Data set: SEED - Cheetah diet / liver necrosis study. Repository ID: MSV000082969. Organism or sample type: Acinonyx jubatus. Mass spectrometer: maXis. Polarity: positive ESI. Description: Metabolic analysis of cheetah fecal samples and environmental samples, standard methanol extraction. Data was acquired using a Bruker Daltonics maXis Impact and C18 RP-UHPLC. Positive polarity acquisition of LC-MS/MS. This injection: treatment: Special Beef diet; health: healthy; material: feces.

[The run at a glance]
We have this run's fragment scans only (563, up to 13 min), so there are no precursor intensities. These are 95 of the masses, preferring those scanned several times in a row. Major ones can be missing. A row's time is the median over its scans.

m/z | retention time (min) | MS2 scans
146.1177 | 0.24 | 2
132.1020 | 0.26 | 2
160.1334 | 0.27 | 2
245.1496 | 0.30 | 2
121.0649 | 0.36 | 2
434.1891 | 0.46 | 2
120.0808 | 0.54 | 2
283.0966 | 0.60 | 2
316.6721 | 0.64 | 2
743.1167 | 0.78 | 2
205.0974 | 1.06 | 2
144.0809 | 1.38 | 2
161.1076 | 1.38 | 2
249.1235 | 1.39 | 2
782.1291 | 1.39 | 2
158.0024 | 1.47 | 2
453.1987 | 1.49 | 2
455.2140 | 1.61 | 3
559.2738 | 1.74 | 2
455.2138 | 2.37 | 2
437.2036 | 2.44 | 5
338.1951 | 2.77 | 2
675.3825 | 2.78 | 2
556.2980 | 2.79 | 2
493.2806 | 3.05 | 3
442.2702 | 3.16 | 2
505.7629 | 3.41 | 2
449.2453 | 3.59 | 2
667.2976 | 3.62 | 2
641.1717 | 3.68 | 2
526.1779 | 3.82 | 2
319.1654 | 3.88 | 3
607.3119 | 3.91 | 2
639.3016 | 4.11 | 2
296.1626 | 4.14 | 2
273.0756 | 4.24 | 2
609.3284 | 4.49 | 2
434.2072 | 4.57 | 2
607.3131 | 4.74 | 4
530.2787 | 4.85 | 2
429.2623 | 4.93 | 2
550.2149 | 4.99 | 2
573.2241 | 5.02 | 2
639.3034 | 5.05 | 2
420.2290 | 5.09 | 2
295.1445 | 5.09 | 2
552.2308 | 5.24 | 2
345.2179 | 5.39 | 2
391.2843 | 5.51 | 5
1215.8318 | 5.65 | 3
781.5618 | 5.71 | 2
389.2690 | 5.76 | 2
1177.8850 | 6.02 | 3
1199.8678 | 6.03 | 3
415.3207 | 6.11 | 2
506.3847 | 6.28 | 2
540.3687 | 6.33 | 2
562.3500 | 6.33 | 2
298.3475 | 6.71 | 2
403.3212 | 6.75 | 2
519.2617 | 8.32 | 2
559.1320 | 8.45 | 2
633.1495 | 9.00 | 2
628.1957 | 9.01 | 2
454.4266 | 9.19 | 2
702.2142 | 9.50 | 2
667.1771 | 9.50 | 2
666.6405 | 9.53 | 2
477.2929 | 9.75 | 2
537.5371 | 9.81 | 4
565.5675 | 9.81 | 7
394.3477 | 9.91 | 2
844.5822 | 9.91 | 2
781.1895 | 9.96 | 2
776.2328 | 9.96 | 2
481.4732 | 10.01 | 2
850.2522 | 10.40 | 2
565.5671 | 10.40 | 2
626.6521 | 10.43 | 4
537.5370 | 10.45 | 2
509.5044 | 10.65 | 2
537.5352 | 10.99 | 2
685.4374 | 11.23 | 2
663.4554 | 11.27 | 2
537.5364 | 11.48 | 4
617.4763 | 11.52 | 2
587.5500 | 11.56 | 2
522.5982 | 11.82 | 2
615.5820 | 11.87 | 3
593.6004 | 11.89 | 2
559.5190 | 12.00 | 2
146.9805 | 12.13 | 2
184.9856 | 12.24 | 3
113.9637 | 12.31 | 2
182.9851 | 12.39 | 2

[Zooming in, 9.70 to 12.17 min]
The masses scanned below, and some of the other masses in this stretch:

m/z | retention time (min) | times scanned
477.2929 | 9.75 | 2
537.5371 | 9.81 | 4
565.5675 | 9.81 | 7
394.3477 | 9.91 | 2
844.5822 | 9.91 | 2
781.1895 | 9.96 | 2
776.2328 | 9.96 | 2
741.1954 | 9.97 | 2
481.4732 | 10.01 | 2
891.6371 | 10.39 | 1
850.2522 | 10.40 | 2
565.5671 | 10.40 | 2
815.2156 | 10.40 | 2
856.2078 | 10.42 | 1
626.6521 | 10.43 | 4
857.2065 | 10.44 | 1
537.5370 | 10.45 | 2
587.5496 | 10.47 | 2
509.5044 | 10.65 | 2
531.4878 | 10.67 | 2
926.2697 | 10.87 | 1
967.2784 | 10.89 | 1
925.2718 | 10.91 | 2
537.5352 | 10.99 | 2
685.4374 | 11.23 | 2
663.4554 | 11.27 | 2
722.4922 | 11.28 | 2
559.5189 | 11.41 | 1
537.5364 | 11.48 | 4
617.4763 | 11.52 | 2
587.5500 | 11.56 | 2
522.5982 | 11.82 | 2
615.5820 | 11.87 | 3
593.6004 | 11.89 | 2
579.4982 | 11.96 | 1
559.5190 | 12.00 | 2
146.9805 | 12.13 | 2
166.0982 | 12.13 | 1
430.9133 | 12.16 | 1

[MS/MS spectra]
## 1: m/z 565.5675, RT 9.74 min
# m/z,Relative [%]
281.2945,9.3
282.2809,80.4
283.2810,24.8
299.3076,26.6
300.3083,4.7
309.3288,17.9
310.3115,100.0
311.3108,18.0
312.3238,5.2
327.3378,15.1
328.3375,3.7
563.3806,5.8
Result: Ion formula probably C36H73N2O2+. The call may need more than this one scan.

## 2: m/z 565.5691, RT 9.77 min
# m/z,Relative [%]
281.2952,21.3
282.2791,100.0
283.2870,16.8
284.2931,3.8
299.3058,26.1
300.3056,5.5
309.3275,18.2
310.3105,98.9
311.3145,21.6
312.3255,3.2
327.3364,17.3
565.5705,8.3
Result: Likely N-[2-(hexadecanoylamino)ethyl]octadecanamide, CCCCCCCCCCCCCCCCCC(=O)NCCNC(=O)CCCCCCCCCCCCCCC or a close isomer (C36H72N2O2, [M+H]+).
Assigned peaks: m/z 565.5705 C36H73N2O2+ (precursor) | m/z 327.3364 C20H43N2O+ | m/z 310.3105 C20H40NO+ | m/z 309.3275 C20H41N2+ | m/z 299.3058 C18H39N2O+ | m/z 282.2791 C18H36NO+ | m/z 281.2952 C18H37N2+

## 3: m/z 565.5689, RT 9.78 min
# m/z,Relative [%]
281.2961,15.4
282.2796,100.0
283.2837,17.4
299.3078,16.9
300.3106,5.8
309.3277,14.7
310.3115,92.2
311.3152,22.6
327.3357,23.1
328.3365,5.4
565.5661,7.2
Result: Likely N-[2-(hexadecanoylamino)ethyl]octadecanamide, CCCCCCCCCCCCCCCCCC(=O)NCCNC(=O)CCCCCCCCCCCCCCC or a close isomer (C36H72N2O2, [M+H]+).
Assigned peaks: m/z 565.5661 C36H73N2O2+ (precursor) | m/z 310.3115 C20H40NO+ | m/z 309.3277 C20H41N2+ | m/z 282.2796 C18H36NO+ | m/z 281.2961 C18H37N2+

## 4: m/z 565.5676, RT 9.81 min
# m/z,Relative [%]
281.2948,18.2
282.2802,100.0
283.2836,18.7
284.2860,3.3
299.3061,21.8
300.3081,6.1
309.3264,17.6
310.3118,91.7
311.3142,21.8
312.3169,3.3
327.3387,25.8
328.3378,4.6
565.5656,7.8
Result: Likely N-[2-(hexadecanoylamino)ethyl]octadecanamide, CCCCCCCCCCCCCCCCCC(=O)NCCNC(=O)CCCCCCCCCCCCCCC or a close isomer (C36H72N2O2, [M+H]+).

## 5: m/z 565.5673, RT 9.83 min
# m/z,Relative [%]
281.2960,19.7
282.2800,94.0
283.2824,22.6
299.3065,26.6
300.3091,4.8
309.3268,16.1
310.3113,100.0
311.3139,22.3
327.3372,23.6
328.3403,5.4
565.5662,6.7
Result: Likely N-[2-(hexadecanoylamino)ethyl]octadecanamide, CCCCCCCCCCCCCCCCCC(=O)NCCNC(=O)CCCCCCCCCCCCCCC or a close isomer (C36H72N2O2, [M+H]+). Class: Fatty Acyls.
Assigned peaks: m/z 565.5662 C36H73N2O2+ (precursor) | m/z 327.3372 C20H43N2O+ | m/z 310.3113 C20H40NO+ | m/z 309.3268 C20H41N2+ | m/z 299.3065 C18H39N2O+ | m/z 282.2800 C18H36NO+ | m/z 281.2960 C18H37N2+

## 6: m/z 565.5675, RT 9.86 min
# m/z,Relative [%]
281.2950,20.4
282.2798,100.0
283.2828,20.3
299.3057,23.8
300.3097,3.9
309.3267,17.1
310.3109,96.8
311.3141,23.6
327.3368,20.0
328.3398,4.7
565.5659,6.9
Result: Likely N-[2-(hexadecanoylamino)ethyl]octadecanamide, CCCCCCCCCCCCCCCCCC(=O)NCCNC(=O)CCCCCCCCCCCCCCC or a close isomer (C36H72N2O2, [M+H]+). Class: Fatty Acyls.
Assigned peaks: m/z 565.5659 C36H73N2O2+ (precursor) | m/z 327.3368 C20H43N2O+ | m/z 310.3109 C20H40NO+ | m/z 309.3267 C20H41N2+ | m/z 299.3057 C18H39N2O+ | m/z 282.2798 C18H36NO+ | m/z 281.2950 C18H37N2+

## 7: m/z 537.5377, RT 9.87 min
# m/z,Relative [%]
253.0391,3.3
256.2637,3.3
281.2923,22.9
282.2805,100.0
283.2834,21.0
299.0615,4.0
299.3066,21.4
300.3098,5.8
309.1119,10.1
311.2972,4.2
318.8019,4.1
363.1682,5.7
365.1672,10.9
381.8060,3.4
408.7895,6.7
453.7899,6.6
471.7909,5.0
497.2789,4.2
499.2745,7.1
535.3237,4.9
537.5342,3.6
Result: The ion is C34H69N2O2+. This scan alone may not settle the call.

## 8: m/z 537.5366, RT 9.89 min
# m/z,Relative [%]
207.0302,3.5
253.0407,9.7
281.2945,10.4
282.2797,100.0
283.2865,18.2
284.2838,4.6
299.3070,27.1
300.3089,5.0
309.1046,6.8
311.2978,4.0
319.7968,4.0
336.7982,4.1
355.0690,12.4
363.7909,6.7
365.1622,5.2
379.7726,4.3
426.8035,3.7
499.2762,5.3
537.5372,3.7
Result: [M+H]+ of C34H68N2O2; a weak lead is N-[2-(hexadecanoylamino)ethyl]hexadecanamide, CCCCCCCCCCCCCCCC(=O)NCCNC(=O)CCCCCCCCCCCCCCC or something close to it. Class: Fatty Acyls.
Assigned peaks: m/z 537.5372 C34H69N2O2+ (precursor) | m/z 282.2797 C18H36NO+ | m/z 281.2945 C18H37N2+

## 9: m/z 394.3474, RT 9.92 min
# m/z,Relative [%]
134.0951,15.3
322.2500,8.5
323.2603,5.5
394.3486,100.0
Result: The ion is C28H44N+. This scan alone may not settle the call.

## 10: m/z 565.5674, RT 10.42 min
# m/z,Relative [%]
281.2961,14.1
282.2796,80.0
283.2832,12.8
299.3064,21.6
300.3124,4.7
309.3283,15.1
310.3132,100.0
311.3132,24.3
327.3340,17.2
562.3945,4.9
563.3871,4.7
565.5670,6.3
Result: Ion formula probably C36H73N2O2+. The call may need more than this one scan.

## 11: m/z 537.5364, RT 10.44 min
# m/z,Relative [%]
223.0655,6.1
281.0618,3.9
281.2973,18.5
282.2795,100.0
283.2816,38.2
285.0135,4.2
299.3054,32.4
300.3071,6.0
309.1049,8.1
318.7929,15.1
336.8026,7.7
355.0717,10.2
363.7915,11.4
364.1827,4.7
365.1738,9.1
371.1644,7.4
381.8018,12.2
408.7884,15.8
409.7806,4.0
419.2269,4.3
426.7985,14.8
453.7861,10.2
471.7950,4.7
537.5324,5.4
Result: [M+H]+ of C34H68N2O2; a weak lead is N-[2-(hexadecanoylamino)ethyl]hexadecanamide, CCCCCCCCCCCCCCCC(=O)NCCNC(=O)CCCCCCCCCCCCCCC or something close to it.

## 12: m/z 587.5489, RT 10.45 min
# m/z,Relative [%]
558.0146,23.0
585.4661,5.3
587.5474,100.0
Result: Reads as inorganic or metal-containing ion. This scan alone may not settle the call.

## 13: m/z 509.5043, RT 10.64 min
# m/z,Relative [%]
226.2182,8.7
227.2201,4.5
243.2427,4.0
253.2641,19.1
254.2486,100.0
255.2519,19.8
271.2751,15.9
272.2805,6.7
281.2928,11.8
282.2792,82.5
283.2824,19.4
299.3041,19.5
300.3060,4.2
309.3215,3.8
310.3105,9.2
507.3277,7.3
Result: [M+H]+ of C32H64N2O2; a weak lead is N-[2-(tetradecanoylamino)ethyl]hexadecanamide, CCCCCCCCCCCCCCCC(=O)NCCNC(=O)CCCCCCCCCCCCC or something close to it. Class: Fatty Acyls.
Assigned peaks: m/z 310.3105 C20H40NO+ loss of C12H25NO | m/z 282.2792 C18H36NO+ | m/z 271.2751 C16H35N2O+ | m/z 254.2486 C16H32NO+ | m/z 253.2641 C16H33N2+

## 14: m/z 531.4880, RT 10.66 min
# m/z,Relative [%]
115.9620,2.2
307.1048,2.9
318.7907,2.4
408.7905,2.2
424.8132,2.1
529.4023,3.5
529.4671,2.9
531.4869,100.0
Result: Comes out with scan 13, and together they fit one molecule, C32H64N2O2, as [M+H]+ there and [M+Na]+ here. That would make the ion C32H64N2NaO2+.

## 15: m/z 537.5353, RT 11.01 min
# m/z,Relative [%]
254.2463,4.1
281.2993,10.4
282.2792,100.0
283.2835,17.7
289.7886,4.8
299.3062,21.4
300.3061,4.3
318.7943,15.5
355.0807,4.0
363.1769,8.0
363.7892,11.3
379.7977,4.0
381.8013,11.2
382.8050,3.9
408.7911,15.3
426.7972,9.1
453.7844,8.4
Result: [M+H]+ of C34H68N2O2; a weak lead is N-[2-(hexadecanoylamino)ethyl]hexadecanamide, CCCCCCCCCCCCCCCC(=O)NCCNC(=O)CCCCCCCCCCCCCCC or something close to it. Class: Fatty Acyls.
Assigned peaks: m/z 299.3062 C18H39N2O+ | m/z 282.2792 C18H36NO+

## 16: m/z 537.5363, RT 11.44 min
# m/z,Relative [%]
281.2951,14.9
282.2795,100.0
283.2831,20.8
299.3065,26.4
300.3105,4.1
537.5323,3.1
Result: [M+H]+ of C34H68N2O2; a weak lead is N-[2-(hexadecanoylamino)ethyl]hexadecanamide, CCCCCCCCCCCCCCCC(=O)NCCNC(=O)CCCCCCCCCCCCCCC or something close to it. Class: Fatty Acyls.
Assigned peaks: m/z 537.5323 C34H69N2O2+ (precursor) | m/z 299.3065 C18H39N2O+ | m/z 282.2795 C18H36NO+ | m/z 281.2951 C18H37N2+

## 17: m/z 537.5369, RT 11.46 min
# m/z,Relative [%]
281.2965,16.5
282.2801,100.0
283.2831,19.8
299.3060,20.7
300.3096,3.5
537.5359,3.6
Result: [M+H]+ of C34H68N2O2; a weak lead is N-[2-(hexadecanoylamino)ethyl]hexadecanamide, CCCCCCCCCCCCCCCC(=O)NCCNC(=O)CCCCCCCCCCCCCCC or something close to it. Class: Fatty Acyls.
Assigned peaks: m/z 537.5359 C34H69N2O2+ (precursor) | m/z 299.3060 C18H39N2O+ | m/z 282.2801 C18H36NO+

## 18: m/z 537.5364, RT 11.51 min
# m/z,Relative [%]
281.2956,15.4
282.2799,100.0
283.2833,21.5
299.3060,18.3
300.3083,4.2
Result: [M+H]+ of C34H68N2O2; a weak lead is N-[2-(hexadecanoylamino)ethyl]hexadecanamide, CCCCCCCCCCCCCCCC(=O)NCCNC(=O)CCCCCCCCCCCCCCC or something close to it.
Assigned peaks: m/z 299.3060 C18H39N2O+ | m/z 282.2799 C18H36NO+ | m/z 281.2956 C18H37N2+

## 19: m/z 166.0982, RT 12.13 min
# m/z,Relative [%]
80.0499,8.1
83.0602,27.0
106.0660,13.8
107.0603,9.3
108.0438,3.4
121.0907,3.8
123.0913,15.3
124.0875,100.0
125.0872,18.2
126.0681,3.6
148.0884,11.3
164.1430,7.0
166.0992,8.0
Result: Ion C8H12N3O+, likely [M+H]+ of C8H11N3O; structure open. Class: Organonitrogen compounds.
Assigned peaks: m/z 166.0992 C8H12N3O+ (precursor) | m/z 124.0875 C6H10N3+ loss of C2H2O | m/z 123.0913 C7H11N2+ loss of HNCO | m/z 107.0603 C6H7N2+ loss of C2H5NO | m/z 106.0660 C7H8N+ loss of CH4N2O | m/z 83.0602 C4H7N2+ loss of C4H5NO | m/z 80.0499 C5H6N+ loss of C3H6N2O
Chance of each structure for C8H11N3O [M+H]+: N-(4,6-dimethylpyrimidin-2-yl)acetamide, CC(=O)Nc1nc(C)cc(C)n1, p=0.05 | N-(2,5-dimethylpyrimidin-4-yl)acetamide, CC(=O)Nc1nc(C)ncc1C (in silico), p=0.05 | something else, p=0.90

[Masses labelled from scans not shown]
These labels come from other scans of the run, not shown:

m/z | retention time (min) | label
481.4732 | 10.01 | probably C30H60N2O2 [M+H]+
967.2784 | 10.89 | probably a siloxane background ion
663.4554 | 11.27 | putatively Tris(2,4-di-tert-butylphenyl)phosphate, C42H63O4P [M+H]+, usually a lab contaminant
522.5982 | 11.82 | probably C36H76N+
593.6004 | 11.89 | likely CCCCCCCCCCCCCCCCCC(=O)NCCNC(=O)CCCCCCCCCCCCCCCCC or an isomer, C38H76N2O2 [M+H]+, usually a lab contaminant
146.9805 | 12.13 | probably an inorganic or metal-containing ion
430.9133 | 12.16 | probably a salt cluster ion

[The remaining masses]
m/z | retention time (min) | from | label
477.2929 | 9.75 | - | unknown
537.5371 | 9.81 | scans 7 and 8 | tentatively N-[2-(hexadecanoylamino)ethyl]hexadecanamide or an isomer, C34H68N2O2 [M+H]+, usually a lab contaminant
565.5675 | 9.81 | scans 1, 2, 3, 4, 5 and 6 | likely N-[2-(hexadecanoylamino)ethyl]octadecanamide or an isomer, C36H72N2O2 [M+H]+, usually a lab contaminant
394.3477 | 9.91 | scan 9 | probably C28H44N+
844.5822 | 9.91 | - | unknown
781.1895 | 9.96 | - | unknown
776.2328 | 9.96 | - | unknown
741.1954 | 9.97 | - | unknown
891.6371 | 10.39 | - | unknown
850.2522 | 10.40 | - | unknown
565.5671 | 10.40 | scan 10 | tentatively C36H73N2O2+
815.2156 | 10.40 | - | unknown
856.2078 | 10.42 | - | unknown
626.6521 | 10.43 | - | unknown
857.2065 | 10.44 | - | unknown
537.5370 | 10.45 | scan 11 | tentatively N-[2-(hexadecanoylamino)ethyl]hexadecanamide or an isomer, C34H68N2O2 [M+H]+, usually a lab contaminant
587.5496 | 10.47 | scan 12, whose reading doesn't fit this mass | unknown
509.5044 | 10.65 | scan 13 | tentatively N-[2-(tetradecanoylamino)ethyl]hexadecanamide or an isomer, C32H64N2O2 [M+H]+, usually a lab contaminant
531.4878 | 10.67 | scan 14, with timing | probably [M+Na]+ of the molecule that gives 509.5044 (C32H64N2O2), usually a lab contaminant
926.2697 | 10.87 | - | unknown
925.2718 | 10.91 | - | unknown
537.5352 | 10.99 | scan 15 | tentatively N-[2-(hexadecanoylamino)ethyl]hexadecanamide or an isomer, C34H68N2O2 [M+H]+, usually a lab contaminant
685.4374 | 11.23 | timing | probably [M+Na]+ of the molecule that gives 663.4554 (putatively Tris(2,4-di-tert-butylphenyl)phosphate), usually a lab contaminant
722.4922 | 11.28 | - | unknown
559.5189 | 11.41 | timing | probably [M+Na]+ of the molecule that gives 537.5364 (tentatively N-[2-(hexadecanoylamino)ethyl]hexadecanamide or an isomer), usually a lab contaminant
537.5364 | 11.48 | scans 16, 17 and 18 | tentatively N-[2-(hexadecanoylamino)ethyl]hexadecanamide or an isomer, C34H68N2O2 [M+H]+, usually a lab contaminant
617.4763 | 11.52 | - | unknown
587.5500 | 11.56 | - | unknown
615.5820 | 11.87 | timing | probably [M+Na]+ of the molecule that gives 593.6004 (C38H76N2O2), usually a lab contaminant
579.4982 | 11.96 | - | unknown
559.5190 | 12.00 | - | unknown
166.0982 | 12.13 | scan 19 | probably C8H11N3O [M+H]+

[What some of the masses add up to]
- At 10.65 min, 2 masses probably come from one molecule, tentatively N-[2-(tetradecanoylamino)ethyl]hexadecanamide or an isomer (C32H64N2O2), usually a lab contaminant: 509.5044 [M+H]+ and 531.4878 [M+Na]+.
- At 11.27 min, 2 masses probably come from one molecule, putatively Tris(2,4-di-tert-butylphenyl)phosphate (C42H63O4P), usually a lab contaminant: 663.4554 [M+H]+ and 685.4374 [M+Na]+.
- At 11.48 min, 2 masses probably come from one molecule, tentatively N-[2-(hexadecanoylamino)ethyl]hexadecanamide or an isomer (C34H68N2O2), usually a lab contaminant: 537.5364 [M+H]+ and 559.5189 [M+Na]+.
- At 11.89 min, 2 masses probably come from one molecule, likely CCCCCCCCCCCCCCCCCC(=O)NCCNC(=O)CCCCCCCCCCCCCCCCC or an isomer (C38H76N2O2), usually a lab contaminant: 593.6004 [M+H]+ and 615.5820 [M+Na]+.